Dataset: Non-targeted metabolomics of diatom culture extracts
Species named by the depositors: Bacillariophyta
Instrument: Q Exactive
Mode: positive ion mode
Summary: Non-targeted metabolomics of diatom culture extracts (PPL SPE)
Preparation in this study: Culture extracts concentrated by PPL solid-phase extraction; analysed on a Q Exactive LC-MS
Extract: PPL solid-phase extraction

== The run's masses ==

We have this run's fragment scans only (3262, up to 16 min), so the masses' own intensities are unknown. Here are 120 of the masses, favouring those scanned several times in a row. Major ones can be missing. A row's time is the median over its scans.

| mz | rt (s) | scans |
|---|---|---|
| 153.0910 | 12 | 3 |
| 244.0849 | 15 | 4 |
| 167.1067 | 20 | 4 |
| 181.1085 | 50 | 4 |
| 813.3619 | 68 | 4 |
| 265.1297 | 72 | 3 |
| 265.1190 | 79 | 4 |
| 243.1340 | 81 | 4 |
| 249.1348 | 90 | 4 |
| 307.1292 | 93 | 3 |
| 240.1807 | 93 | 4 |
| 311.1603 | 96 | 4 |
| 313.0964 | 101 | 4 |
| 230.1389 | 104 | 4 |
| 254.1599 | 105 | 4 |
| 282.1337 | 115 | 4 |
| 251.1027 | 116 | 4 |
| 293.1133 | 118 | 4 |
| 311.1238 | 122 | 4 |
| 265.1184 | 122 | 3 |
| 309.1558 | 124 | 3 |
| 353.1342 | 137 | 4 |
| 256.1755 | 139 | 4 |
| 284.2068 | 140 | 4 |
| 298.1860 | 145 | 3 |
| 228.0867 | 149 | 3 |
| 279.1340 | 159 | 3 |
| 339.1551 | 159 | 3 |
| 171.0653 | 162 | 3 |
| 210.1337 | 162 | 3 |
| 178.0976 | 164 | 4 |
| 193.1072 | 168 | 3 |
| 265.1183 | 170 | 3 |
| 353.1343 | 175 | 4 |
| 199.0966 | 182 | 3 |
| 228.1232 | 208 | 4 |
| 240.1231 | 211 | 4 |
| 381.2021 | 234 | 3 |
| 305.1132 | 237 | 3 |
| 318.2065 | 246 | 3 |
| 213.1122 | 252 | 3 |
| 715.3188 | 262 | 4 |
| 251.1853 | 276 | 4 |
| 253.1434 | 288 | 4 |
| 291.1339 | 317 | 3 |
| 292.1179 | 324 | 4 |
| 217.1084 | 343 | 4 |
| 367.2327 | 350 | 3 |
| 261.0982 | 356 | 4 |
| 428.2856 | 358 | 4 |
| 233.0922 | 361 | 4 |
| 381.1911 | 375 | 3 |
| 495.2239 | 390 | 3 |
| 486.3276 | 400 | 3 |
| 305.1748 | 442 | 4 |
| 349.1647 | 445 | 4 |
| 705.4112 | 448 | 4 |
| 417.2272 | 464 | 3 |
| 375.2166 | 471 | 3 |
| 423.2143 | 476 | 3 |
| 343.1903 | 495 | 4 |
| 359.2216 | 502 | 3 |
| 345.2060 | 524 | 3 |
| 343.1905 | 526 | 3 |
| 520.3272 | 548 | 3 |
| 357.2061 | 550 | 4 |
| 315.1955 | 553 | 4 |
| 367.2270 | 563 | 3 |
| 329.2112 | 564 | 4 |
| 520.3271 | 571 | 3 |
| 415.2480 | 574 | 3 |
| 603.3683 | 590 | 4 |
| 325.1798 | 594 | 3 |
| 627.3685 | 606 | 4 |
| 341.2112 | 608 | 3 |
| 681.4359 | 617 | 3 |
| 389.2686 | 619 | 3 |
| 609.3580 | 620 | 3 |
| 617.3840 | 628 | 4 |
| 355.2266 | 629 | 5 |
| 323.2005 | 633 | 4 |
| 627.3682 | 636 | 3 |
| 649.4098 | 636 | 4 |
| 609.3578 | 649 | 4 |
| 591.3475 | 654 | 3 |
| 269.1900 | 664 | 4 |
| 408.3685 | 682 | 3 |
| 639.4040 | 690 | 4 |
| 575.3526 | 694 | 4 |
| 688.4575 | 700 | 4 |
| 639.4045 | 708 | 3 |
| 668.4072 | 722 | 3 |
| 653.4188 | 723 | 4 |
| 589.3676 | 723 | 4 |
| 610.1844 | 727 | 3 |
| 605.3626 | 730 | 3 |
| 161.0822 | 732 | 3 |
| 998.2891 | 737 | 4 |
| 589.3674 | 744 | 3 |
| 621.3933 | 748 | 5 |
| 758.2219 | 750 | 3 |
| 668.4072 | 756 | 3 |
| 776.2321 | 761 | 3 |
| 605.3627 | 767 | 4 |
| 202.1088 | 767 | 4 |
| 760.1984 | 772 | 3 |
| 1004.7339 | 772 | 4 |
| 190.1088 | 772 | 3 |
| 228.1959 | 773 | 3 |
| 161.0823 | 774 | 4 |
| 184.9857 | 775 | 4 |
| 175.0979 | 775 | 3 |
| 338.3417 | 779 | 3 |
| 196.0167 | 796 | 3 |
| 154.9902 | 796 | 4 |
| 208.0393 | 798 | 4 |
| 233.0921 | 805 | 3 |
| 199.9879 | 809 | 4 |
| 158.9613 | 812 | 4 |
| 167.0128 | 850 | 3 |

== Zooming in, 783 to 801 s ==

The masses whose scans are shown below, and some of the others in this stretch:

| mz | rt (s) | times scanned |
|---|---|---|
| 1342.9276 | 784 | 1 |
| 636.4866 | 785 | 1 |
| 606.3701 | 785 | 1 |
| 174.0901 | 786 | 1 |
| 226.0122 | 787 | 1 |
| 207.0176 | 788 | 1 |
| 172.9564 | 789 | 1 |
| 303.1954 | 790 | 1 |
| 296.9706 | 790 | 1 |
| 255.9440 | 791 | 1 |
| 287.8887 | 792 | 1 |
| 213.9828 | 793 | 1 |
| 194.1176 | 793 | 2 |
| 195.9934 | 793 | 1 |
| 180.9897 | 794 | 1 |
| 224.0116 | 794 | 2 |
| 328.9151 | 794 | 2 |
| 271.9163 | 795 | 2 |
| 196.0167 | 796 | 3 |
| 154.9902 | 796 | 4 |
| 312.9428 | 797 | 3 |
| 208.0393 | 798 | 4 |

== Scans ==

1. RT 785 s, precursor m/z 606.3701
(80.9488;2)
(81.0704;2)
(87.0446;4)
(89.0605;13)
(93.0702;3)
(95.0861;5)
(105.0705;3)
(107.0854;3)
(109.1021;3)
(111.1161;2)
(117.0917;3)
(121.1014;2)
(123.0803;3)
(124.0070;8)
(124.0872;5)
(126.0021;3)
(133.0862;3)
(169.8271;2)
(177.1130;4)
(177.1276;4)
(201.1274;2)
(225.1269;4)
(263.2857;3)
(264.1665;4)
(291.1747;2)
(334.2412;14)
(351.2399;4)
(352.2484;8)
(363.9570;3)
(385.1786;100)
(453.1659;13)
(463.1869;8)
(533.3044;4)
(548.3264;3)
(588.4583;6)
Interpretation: Tentative composition C26H56NO14+. This spectrum alone may not be enough to confirm it.

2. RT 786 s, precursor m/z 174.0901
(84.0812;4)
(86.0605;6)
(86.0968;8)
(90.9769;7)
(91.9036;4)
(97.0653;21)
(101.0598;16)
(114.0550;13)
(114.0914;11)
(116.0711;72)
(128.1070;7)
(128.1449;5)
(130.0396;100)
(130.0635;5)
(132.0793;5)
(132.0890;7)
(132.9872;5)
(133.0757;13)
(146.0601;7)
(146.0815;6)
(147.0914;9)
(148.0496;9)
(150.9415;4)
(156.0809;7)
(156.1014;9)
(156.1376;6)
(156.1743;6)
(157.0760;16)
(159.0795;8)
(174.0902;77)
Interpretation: Low-mass fragments fit 156.0809 C11H10N+, 133.0757 C8H9N2+, 101.0598 C5H9O2+, 97.0653 C6H9O+, 86.0968 C5H12N+. No formula scored well. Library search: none.

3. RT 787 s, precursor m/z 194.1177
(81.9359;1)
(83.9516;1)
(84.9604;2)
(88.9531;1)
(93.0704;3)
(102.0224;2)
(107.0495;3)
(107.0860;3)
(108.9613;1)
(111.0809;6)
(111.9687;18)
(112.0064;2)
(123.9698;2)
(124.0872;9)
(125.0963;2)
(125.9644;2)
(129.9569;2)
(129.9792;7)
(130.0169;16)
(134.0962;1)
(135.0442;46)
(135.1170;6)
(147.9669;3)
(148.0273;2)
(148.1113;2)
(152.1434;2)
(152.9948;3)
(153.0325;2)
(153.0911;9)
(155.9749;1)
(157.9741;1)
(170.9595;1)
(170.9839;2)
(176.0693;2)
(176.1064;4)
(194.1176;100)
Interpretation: Precursor loses C3H9N to 135.0442. Composition C11H16NO2+; not identified further. A better scan would help confirm this. Confidence 0.92.

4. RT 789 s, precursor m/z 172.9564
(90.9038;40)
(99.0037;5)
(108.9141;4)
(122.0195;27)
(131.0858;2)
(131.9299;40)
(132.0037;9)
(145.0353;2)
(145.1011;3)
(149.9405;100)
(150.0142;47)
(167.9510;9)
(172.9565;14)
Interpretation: Likely inorganic or metal-containing ion. Confidence 0.80.

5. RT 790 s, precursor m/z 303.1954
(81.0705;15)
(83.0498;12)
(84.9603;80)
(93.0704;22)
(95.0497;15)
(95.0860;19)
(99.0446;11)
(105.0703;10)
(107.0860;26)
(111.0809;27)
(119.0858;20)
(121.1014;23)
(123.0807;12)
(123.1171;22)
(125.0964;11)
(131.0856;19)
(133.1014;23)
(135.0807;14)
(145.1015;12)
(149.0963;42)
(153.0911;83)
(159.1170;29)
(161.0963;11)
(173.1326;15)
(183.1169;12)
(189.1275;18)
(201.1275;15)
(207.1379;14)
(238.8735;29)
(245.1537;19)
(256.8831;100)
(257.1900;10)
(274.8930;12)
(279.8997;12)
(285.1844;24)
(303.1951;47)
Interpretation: Precursor loses H2O to 285.1844, CH2O2 to 257.1900. Peaks explained: 159.1170 C12H15+, 153.0911 C9H13O2+, 111.0809 C7H11O+. Composition C19H27O3+; not identified further. Confidence 1.00.

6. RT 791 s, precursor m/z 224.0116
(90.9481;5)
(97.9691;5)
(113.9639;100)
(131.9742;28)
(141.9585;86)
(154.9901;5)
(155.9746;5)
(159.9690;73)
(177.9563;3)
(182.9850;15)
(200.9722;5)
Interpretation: Likely inorganic or metal-containing ion. Confidence 0.80.

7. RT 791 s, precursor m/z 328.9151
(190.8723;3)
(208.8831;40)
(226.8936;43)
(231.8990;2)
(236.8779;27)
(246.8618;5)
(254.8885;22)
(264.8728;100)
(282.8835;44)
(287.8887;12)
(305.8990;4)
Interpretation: Likely inorganic or metal-containing ion. Confidence 0.80.

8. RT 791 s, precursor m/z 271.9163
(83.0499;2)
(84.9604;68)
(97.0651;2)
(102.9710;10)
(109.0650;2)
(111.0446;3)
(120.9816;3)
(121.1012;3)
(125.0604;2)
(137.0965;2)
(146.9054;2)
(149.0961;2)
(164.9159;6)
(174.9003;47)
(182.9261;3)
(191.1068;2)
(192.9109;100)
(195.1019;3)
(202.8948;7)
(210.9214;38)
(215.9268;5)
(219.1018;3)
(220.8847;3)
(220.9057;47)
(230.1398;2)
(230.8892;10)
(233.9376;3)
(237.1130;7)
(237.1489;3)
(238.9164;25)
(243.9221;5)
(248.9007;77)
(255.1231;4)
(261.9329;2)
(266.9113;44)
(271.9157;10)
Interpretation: Likely inorganic or metal-containing ion. Confidence 0.80.

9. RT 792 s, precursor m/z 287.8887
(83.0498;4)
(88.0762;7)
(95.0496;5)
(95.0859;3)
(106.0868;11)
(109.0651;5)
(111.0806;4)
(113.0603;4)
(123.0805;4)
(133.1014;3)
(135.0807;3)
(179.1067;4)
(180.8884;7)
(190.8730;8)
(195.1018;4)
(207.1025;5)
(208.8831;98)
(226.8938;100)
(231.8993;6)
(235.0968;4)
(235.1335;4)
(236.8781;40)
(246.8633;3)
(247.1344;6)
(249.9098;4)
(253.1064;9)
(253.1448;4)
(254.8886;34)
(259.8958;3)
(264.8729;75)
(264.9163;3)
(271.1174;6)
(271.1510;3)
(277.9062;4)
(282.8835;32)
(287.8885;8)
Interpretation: Likely inorganic or metal-containing ion. Confidence 0.80.

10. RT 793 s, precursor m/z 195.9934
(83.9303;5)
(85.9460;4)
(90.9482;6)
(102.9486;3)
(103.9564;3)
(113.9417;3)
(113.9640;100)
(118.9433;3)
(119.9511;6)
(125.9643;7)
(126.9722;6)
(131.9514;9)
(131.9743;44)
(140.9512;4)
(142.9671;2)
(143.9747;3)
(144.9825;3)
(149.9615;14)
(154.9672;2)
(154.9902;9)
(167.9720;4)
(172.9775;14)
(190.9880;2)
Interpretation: Likely inorganic or metal-containing ion. Confidence 0.80.

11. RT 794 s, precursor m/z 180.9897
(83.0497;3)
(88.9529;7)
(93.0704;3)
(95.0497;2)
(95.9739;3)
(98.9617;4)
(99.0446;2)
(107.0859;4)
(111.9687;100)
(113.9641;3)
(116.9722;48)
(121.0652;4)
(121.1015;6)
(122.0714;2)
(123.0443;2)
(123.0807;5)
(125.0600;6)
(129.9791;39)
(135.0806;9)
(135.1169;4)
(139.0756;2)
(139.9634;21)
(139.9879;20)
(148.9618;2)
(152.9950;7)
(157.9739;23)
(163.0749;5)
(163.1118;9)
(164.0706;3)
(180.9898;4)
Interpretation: Likely inorganic or metal-containing ion. Confidence 0.80.

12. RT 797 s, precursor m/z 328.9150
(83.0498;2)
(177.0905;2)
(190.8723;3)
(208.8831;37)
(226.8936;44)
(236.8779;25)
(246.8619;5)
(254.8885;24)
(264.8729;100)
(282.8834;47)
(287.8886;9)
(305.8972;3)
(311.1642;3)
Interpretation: Likely inorganic or metal-containing ion. Confidence 0.80.

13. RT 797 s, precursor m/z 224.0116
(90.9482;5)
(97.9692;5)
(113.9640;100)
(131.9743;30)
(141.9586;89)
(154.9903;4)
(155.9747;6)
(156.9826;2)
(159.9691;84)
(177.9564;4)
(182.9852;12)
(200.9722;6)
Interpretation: Likely inorganic or metal-containing ion. Confidence 0.80.

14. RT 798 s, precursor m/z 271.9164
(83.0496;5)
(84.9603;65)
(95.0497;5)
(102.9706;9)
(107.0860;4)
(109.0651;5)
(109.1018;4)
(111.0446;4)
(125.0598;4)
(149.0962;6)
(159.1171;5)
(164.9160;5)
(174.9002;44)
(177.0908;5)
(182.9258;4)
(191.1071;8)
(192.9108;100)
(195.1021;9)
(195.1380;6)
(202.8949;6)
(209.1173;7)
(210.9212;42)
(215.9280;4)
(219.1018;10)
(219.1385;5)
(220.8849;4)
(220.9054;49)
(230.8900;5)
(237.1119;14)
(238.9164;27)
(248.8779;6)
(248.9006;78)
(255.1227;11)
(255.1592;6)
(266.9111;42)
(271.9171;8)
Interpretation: Likely inorganic or metal-containing ion. Confidence 0.80.

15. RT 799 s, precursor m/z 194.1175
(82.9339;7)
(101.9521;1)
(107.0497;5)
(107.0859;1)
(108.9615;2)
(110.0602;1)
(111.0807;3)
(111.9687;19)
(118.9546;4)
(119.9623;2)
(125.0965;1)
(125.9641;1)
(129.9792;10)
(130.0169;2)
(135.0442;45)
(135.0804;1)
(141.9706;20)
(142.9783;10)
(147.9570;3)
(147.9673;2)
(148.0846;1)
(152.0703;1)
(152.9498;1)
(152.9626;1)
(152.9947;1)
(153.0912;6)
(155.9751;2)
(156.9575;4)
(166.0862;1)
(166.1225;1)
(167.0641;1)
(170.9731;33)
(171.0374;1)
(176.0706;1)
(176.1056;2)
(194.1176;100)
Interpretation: Precursor loses C3H9N to 135.0442. Composition C11H16NO2+; not identified further. A better scan would help confirm this.

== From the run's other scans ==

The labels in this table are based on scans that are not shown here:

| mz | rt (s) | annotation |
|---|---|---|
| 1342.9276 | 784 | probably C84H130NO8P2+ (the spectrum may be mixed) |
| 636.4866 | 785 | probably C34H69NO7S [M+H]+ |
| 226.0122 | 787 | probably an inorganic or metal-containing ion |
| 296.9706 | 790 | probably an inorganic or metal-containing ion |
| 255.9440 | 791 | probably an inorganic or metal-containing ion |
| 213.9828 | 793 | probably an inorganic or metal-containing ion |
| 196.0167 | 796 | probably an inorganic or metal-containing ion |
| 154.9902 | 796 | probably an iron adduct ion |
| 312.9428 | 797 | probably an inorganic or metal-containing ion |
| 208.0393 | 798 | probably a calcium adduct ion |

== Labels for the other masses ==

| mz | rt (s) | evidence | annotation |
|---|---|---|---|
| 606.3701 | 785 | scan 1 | tentatively C26H56NO14+ |
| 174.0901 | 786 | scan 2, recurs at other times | not assigned (perhaps background, or a peak's tail) |
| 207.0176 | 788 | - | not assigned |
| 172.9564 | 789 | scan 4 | probably an inorganic or metal-containing ion |
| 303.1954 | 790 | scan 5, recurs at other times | C19H27O3+ (perhaps background, or a peak's tail) |
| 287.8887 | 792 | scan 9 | probably an inorganic or metal-containing ion |
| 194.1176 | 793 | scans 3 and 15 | probably C11H16NO2+ |
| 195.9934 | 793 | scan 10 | probably an inorganic or metal-containing ion |
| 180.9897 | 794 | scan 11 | probably an inorganic or metal-containing ion |
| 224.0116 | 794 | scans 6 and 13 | probably an inorganic or metal-containing ion |
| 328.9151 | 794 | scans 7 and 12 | probably an inorganic or metal-containing ion |
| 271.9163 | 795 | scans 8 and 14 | probably an inorganic or metal-containing ion |